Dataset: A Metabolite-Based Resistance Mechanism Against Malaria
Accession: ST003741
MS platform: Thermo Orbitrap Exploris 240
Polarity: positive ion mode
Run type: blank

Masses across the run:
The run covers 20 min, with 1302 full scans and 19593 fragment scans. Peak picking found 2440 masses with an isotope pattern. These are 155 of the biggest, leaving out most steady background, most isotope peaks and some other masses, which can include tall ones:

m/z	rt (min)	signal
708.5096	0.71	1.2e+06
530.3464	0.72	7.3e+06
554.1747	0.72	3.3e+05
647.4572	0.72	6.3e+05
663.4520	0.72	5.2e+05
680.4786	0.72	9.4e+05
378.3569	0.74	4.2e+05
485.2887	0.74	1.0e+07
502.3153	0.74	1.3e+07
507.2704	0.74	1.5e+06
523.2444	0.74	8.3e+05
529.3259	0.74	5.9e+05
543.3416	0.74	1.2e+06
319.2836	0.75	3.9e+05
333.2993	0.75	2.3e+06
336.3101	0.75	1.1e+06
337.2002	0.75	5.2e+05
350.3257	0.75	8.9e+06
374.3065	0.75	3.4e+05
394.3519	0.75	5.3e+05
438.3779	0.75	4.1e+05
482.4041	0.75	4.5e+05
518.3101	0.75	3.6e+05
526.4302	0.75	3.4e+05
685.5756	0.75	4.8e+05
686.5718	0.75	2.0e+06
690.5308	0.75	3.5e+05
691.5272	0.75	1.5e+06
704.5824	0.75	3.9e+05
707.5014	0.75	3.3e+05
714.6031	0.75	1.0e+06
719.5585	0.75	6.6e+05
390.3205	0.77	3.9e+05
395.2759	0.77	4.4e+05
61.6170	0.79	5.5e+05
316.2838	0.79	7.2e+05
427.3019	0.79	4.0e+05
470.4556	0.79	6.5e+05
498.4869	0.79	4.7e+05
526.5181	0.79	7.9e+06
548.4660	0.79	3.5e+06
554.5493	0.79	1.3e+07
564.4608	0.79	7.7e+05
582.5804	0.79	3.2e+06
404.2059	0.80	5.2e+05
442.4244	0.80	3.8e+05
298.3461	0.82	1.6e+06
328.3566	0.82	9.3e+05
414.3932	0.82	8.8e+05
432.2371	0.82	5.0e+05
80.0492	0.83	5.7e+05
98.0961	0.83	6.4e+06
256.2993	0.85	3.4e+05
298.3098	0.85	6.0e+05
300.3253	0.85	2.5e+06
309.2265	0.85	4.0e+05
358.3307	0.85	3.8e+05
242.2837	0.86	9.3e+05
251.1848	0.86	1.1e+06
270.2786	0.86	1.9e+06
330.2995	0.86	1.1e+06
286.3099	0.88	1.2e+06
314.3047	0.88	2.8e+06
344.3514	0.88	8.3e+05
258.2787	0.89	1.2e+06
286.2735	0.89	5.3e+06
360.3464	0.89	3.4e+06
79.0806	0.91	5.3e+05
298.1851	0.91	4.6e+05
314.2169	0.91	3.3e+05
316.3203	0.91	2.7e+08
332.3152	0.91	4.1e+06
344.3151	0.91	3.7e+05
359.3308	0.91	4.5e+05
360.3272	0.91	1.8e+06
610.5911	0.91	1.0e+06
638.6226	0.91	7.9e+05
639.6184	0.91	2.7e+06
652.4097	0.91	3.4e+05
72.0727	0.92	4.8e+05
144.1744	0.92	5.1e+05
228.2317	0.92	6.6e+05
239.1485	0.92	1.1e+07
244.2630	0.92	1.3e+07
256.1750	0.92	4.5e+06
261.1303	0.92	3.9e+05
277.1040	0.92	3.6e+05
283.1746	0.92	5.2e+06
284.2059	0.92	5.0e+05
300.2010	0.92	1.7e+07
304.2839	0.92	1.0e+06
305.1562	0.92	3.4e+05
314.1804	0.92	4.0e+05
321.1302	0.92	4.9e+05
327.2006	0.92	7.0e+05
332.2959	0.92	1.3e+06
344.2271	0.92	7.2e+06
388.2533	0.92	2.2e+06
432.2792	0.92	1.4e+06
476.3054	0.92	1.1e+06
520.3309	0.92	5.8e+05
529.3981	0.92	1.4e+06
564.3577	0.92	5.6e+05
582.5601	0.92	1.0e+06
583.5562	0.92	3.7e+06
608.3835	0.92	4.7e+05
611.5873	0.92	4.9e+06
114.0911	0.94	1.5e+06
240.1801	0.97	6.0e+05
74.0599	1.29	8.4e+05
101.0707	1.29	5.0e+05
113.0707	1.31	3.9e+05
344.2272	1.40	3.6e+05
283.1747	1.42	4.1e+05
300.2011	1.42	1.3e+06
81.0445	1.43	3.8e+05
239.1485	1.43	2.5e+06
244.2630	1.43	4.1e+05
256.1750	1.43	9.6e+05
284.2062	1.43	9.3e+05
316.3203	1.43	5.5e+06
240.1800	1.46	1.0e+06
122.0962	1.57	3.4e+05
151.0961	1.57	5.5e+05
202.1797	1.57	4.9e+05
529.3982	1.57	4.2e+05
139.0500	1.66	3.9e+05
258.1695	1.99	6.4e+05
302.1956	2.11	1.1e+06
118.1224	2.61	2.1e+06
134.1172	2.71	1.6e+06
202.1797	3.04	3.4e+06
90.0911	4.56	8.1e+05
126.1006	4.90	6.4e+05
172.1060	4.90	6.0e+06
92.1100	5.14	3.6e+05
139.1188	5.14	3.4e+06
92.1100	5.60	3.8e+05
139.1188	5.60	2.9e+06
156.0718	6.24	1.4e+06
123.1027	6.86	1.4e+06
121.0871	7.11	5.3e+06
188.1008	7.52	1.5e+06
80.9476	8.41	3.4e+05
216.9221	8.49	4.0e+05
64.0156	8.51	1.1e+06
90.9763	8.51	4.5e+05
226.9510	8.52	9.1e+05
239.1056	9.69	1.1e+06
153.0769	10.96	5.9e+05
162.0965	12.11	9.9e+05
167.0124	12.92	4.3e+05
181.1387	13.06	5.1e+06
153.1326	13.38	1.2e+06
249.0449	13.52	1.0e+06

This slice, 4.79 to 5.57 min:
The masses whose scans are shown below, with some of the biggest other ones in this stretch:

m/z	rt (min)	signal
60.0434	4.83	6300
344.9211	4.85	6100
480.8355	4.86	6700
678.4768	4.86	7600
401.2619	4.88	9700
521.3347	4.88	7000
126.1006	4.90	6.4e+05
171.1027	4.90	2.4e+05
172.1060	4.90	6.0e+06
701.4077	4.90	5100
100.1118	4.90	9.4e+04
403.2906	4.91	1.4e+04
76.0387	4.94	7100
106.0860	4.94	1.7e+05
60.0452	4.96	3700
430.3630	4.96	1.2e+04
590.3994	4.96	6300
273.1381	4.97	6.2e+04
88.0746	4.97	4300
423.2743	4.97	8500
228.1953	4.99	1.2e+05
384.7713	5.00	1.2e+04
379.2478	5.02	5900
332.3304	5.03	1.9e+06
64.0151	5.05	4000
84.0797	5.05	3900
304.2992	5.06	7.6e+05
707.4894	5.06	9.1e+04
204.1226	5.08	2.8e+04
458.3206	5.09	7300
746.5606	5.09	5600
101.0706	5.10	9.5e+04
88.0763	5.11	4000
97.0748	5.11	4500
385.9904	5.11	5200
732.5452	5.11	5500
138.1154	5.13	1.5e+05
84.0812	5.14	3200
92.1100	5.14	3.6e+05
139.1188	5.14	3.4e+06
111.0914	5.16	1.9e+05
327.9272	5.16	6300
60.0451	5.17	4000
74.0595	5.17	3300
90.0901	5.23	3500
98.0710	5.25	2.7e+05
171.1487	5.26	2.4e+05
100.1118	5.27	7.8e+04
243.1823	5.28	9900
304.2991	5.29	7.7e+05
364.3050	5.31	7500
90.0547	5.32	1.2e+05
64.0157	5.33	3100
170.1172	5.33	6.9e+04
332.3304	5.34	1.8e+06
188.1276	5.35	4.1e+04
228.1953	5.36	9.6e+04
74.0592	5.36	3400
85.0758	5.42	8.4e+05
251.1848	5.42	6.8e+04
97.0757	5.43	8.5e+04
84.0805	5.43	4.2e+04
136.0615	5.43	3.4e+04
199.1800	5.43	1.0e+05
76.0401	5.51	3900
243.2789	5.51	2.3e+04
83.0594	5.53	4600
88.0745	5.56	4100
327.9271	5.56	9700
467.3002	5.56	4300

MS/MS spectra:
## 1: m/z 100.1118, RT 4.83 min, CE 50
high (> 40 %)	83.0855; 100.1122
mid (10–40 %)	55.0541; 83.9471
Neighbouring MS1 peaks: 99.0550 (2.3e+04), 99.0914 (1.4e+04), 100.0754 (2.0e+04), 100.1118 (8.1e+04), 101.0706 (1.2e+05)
Ion formula C6H14N+; adduct and structure open.
Assigned peaks:
  55.0541 C4H7+
  83.0855 C6H11+
  100.1122 precursor

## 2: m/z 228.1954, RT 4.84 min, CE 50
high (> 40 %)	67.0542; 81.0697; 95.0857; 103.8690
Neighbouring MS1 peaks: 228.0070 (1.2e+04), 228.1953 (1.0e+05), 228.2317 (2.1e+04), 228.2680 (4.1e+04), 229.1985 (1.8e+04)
Ion formula C13H26NO2+; adduct and structure open.
Assigned peaks:
  67.0542 C5H7+
  81.0697 C6H9+
  95.0857 C7H11+

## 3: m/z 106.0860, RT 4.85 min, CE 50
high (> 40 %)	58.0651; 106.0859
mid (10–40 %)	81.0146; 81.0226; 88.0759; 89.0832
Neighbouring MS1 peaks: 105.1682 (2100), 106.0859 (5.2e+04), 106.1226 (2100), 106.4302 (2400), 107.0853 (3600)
C4H12NO2+; most likely C4H11NO2 as [M+H]+. No structure assigned.
Candidates for C4H11NO2 [M+H]+, with the chance of each:
  2-hydroxy-N,N-dimethylethanamine oxide, C[N+](C)([O-])CCO 49%
  not listed 51%
Assigned peaks:
  58.0651 C3H8N+
  88.0759 C4H10NO+
  106.0859 precursor

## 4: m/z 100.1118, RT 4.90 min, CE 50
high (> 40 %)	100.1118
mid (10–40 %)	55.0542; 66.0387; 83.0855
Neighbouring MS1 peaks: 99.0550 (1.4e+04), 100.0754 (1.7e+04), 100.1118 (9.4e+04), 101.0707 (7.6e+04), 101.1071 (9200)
Ion formula C6H14N+; adduct and structure open.
Assigned peaks:
  55.0542 C4H7+
  83.0855 C6H11+
  100.1118 precursor

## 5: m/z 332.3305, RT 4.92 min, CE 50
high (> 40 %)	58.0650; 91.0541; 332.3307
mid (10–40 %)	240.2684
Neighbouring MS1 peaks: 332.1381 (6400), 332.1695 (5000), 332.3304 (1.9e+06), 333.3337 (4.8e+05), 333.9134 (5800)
Ion formula C23H42N+; adduct and structure open.
Assigned peaks:
  58.0650 C3H8N+
  91.0541 C7H7+
  240.2684 C16H34N+
  332.3307 precursor

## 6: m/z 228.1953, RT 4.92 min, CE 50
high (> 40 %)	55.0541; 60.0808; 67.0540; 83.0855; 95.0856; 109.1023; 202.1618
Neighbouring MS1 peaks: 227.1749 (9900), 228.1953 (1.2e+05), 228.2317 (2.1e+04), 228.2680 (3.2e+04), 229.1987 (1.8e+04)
Ion formula C13H26NO2+; adduct and structure open.
Assigned peaks:
  55.0541 C4H7+
  60.0808 C3H10N+
  67.0540 C5H7+
  83.0855 C6H11+
  95.0856 C7H11+

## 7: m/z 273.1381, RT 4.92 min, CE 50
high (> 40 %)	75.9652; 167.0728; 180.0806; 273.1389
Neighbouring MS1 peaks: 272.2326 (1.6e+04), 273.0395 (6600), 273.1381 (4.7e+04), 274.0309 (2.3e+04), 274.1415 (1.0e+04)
Ion formula C19H17N2+; adduct and structure open.
Assigned peaks:
  167.0728 C12H9N+•
  180.0806 C13H10N+
  273.1389 precursor

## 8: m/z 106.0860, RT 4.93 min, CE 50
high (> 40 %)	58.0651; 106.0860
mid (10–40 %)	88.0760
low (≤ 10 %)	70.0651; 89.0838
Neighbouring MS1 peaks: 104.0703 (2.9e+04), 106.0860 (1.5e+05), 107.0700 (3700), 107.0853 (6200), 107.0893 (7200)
C4H12NO2+; most likely C4H11NO2 as [M+H]+. No structure assigned.
Candidates for C4H11NO2 [M+H]+, with the chance of each:
  2-hydroxy-N,N-dimethylethanamine oxide, C[N+](C)([O-])CCO 49%
  not listed 51%
Assigned peaks:
  58.0651 C3H8N+
  70.0651 C4H8N+
  88.0760 C4H10NO+
  106.0860 precursor

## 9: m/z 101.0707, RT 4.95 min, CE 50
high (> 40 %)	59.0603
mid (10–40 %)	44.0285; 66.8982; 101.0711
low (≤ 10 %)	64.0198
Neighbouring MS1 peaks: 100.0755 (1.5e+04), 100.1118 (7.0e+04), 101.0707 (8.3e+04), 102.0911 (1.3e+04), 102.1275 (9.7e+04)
Ion formula C4H9N2O+; adduct and structure open.
Assigned peaks:
  59.0603 C2H7N2+
  101.0711 precursor

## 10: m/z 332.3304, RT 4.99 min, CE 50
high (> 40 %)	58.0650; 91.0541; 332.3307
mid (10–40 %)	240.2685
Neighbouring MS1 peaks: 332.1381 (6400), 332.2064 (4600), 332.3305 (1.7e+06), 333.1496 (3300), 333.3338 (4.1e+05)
[M]+ of C23H42N: Benzyl-dimethyl-tetradecylammonium, CCCCCCCCCCCCCC[N+](C)(C)Cc1ccccc1, or an isomer much like it.
Assigned peaks:
  58.0650 C3H8N+
  91.0541 C7H7+
  240.2685 C16H34N+
  332.3307 precursor

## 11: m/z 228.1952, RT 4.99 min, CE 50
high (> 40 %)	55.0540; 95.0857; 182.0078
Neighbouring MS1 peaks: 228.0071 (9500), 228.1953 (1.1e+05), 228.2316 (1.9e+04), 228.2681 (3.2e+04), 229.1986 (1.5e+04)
Ion formula C13H26NO2+; adduct and structure open.
Assigned peaks:
  55.0540 C4H7+
  95.0857 C7H11+

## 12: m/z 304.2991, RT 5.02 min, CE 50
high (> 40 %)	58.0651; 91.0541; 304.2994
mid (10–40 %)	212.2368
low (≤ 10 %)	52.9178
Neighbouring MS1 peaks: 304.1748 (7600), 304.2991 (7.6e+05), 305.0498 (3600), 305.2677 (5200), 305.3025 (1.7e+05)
[M]+ of C21H38N: Benzododecinium, CCCCCCCCCCCC[N+](C)(C)Cc1ccccc1, or an isomer much like it.
Assigned peaks:
  58.0651 C3H8N+
  91.0541 C7H7+
  212.2368 C14H30N+
  304.2994 precursor

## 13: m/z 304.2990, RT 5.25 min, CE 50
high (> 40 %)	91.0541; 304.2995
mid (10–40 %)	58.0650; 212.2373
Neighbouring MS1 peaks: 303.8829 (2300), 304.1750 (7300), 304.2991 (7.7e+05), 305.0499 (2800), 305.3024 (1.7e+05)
[M]+ of C21H38N: Benzododecinium, CCCCCCCCCCCC[N+](C)(C)Cc1ccccc1, or an isomer much like it. Likely class: Benzene and substituted derivatives.
Assigned peaks:
  58.0650 C3H8N+
  91.0541 C7H7+
  212.2373 C14H30N+
  304.2995 precursor

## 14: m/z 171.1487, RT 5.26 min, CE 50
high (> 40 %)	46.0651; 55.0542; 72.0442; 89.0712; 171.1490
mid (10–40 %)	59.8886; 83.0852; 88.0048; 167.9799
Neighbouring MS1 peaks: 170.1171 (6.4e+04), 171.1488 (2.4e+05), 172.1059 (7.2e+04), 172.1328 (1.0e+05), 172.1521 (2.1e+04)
3-Cyclohexyl-1,1-dimethylurea, CN(C)C(=O)NC1CCCCC1; C9H18N2O, [M+H]+. No standard was run.
Candidates for C9H18N2O [M+H]+, with the chance of each:
  3-Cyclohexyl-1,1-dimethylurea, CN(C)C(=O)NC1CCCCC1 91%
  not listed 9%
Assigned peaks:
  46.0651 C2H8N+
  55.0542 C4H7+
  72.0442 C3H6NO+
  83.0852 C6H11+ from *C1CCCCC1
  89.0712 C3H9N2O+
  171.1490 precursor

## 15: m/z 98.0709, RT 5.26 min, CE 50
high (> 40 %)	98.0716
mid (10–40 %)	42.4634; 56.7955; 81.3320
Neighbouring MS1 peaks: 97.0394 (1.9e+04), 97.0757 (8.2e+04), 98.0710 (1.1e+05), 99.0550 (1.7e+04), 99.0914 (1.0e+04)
Ion formula C4H8N3+; adduct and structure open. This scan alone may not settle the call.

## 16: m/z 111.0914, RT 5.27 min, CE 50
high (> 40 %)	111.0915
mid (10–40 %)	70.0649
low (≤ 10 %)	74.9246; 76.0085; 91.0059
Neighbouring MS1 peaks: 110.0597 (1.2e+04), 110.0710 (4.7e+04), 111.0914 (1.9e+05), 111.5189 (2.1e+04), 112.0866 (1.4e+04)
Ion formula C6H11N2+; adduct and structure open.
Assigned peaks:
  70.0649 C4H8N+
  111.0915 precursor

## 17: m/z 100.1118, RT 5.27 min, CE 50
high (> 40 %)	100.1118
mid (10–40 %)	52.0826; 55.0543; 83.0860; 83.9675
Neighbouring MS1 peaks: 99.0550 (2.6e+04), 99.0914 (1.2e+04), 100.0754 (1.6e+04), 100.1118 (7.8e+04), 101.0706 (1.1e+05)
Ion formula C6H14N+; adduct and structure open.
Assigned peaks:
  55.0543 C4H7+
  83.0860 C6H11+
  100.1118 precursor

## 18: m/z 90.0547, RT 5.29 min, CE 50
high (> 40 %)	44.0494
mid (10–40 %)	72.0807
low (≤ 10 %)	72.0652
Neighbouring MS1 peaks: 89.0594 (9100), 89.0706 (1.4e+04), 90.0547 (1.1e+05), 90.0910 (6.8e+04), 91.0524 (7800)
Ion formula C3H8NO2+; adduct and structure open.
Assigned peaks:
  44.0494 C2H6N+

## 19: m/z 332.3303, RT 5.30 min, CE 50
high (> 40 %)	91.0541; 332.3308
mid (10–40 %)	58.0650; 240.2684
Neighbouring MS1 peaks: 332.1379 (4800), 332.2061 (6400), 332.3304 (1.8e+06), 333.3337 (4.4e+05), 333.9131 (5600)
Ion formula C23H42N+; adduct and structure open.
Assigned peaks:
  58.0650 C3H8N+
  91.0541 C7H7+
  240.2684 C16H34N+
  332.3308 precursor

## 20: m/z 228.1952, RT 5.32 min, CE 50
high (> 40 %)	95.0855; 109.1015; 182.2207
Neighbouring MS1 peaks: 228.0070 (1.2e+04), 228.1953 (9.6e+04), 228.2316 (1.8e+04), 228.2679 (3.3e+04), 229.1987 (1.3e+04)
Ion formula C13H26NO2+; adduct and structure open.
Assigned peaks:
  95.0855 C7H11+
  109.1015 C8H13+

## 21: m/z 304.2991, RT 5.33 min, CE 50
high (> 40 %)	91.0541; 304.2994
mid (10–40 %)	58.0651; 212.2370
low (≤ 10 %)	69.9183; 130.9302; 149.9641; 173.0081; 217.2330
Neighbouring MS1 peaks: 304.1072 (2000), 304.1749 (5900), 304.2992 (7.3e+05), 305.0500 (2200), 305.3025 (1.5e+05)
[M]+ of C21H38N: Benzododecinium, CCCCCCCCCCCC[N+](C)(C)Cc1ccccc1, or an isomer much like it.
Assigned peaks:
  58.0651 C3H8N+
  91.0541 C7H7+
  212.2370 C14H30N+
  304.2994 precursor

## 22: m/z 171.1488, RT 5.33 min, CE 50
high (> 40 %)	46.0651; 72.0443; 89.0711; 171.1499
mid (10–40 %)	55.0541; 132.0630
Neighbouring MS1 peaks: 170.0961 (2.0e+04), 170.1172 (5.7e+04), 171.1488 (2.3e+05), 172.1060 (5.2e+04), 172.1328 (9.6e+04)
3-Cyclohexyl-1,1-dimethylurea, CN(C)C(=O)NC1CCCCC1; C9H18N2O, [M+H]+. No standard was run. Likely class: Organic carbonic acids and derivatives.
Candidates for C9H18N2O [M+H]+, with the chance of each:
  3-Cyclohexyl-1,1-dimethylurea, CN(C)C(=O)NC1CCCCC1 91%
  not listed 9%
Assigned peaks:
  46.0651 C2H8N+
  55.0541 C4H7+
  72.0443 C3H6NO+
  89.0711 C3H9N2O+
  171.1499 precursor

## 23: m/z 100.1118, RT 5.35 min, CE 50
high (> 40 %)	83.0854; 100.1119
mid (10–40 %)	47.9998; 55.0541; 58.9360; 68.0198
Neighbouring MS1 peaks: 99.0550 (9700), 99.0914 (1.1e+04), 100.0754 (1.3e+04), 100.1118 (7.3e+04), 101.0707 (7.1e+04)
Ion formula C6H14N+; adduct and structure open.
Assigned peaks:
  55.0541 C4H7+
  83.0854 C6H11+
  100.1119 precursor

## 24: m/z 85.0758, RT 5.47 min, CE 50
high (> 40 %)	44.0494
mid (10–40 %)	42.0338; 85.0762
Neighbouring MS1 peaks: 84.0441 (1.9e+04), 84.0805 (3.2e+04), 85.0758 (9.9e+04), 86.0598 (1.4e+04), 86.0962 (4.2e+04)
Ion formula C4H9N2+; adduct and structure open.
Assigned peaks:
  42.0338 C2H4N+
  44.0494 C2H6N+
  85.0762 precursor

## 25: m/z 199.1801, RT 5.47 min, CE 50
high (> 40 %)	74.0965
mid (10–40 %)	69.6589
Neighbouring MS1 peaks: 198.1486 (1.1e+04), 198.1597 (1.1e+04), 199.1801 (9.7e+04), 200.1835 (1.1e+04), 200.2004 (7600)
C11H23N2O+; most likely C11H22N2O as [M+H]+. No structure assigned. This scan alone may not settle the call.
Candidates for C11H22N2O [M+H]+, with the chance of each:
  3-cyclohexyl-1,1-diethylurea, CCN(CC)C(=O)NC1CCCCC1 35%
  not listed 65%
Assigned peaks:
  74.0965 C4H12N+

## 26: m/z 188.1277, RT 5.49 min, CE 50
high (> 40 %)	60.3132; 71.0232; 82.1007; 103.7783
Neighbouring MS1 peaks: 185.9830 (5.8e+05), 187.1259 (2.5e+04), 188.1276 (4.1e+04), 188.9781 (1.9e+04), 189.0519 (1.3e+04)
Tentative composition C9H18NO3+. Another ion of the same compound would help confirm this. Some main peaks are unassigned, so the spectrum may be mixed.

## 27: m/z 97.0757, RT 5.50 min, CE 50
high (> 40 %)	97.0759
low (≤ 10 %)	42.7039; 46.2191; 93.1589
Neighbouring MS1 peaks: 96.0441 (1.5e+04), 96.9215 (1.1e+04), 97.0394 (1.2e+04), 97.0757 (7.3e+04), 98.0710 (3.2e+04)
Ion formula C5H9N2+; adduct and structure open. This scan alone may not settle the call.

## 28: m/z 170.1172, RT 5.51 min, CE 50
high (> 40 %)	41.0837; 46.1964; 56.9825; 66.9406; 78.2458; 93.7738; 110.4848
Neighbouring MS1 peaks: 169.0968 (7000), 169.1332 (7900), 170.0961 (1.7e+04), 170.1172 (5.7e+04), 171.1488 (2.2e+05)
Ion formula C9H16NO2+; adduct and structure open. This scan alone may not settle the call. Some main peaks are unassigned, so the spectrum may be mixed.

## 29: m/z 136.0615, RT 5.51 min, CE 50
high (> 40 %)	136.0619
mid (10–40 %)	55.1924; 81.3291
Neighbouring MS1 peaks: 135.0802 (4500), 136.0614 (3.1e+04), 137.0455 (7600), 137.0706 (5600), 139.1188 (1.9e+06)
Ion formula C5H6N5+; adduct and structure open. This scan alone may not settle the call.

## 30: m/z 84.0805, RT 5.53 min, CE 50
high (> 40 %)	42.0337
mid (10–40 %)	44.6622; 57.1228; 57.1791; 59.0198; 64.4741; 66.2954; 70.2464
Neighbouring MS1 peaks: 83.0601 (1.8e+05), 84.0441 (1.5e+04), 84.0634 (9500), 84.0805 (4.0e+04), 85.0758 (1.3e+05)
Ion formula C5H10N+; adduct and structure open. This scan alone may not settle the call. Some main peaks are unassigned, so the spectrum may be mixed.

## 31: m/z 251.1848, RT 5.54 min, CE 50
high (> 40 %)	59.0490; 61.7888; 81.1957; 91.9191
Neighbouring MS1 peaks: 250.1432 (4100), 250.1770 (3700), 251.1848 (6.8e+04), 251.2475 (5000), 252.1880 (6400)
Tentative composition C12H27O5+. This scan alone may not settle the call. Some main peaks are unassigned, so the spectrum may be mixed.

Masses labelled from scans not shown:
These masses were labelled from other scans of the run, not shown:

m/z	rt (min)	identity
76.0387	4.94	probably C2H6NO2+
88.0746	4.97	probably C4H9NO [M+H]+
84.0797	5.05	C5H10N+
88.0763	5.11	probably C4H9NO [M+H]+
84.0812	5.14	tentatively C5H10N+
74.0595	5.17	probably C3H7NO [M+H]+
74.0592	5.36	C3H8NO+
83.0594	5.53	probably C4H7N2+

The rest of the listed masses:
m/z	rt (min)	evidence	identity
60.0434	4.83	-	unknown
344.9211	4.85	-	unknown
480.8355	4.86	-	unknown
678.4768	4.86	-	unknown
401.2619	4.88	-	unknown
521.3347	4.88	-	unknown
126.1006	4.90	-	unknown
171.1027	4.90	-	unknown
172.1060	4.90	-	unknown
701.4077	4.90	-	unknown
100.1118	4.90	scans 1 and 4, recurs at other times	C6H14N+ (perhaps background, or a peak's tail)
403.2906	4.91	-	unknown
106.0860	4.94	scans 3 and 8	probably C4H11NO2 [M+H]+
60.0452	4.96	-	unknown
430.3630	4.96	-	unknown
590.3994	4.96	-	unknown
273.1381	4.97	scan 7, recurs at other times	C19H17N2+ (perhaps background, or a peak's tail)
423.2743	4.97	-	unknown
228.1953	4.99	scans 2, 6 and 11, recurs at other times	C13H26NO2+ (perhaps background, or a peak's tail)
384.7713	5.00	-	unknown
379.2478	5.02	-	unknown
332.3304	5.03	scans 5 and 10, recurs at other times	Benzyl-dimethyl-tetradecylammonium or an isomer, C23H42N [M]+, usually a lab contaminant (perhaps background, or a peak's tail)
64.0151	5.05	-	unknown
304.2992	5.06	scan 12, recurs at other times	Benzododecinium or an isomer, C21H38N [M]+, usually a lab contaminant (perhaps background, or a peak's tail)
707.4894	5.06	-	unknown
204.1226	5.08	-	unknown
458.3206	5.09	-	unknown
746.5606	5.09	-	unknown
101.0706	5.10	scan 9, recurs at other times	C4H9N2O+ (perhaps background, or a peak's tail)
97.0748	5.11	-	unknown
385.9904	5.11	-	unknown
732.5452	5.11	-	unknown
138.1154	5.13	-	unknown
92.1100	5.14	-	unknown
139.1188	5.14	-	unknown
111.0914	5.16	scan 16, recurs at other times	C6H11N2+ (perhaps background, or a peak's tail)
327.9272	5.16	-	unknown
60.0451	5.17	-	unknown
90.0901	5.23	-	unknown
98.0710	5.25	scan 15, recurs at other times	probably C4H8N3+ (perhaps background, or a peak's tail)
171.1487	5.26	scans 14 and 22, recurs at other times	3-Cyclohexyl-1,1-dimethylurea, C9H18N2O [M+H]+ (perhaps background, or a peak's tail)
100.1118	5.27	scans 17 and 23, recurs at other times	C6H14N+ (perhaps background, or a peak's tail)
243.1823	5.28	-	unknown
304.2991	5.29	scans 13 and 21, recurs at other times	Benzododecinium or an isomer, C21H38N [M]+, usually a lab contaminant (perhaps background, or a peak's tail)
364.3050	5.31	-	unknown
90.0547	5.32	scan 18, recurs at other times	C3H8NO2+ (perhaps background, or a peak's tail)
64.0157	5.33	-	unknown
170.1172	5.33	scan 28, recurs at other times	probably C9H16NO2+ (the spectrum may be mixed) (perhaps background, or a peak's tail)
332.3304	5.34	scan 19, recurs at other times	C23H42N+ (perhaps background, or a peak's tail)
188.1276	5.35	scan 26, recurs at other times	tentatively C9H18NO3+ (the spectrum may be mixed) (perhaps background, or a peak's tail)
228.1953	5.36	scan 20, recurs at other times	C13H26NO2+ (perhaps background, or a peak's tail)
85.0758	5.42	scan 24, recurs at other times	C4H9N2+ (perhaps background, or a peak's tail)
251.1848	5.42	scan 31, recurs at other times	tentatively C12H27O5+ (the spectrum may be mixed) (perhaps background, or a peak's tail)
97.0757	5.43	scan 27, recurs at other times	probably C5H9N2+ (perhaps background, or a peak's tail)
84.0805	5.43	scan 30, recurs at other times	probably C5H10N+ (the spectrum may be mixed) (perhaps background, or a peak's tail)
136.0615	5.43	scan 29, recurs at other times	probably C5H6N5+ (perhaps background, or a peak's tail)
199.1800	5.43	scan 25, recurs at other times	probably C11H22N2O [M+H]+ (perhaps background, or a peak's tail)
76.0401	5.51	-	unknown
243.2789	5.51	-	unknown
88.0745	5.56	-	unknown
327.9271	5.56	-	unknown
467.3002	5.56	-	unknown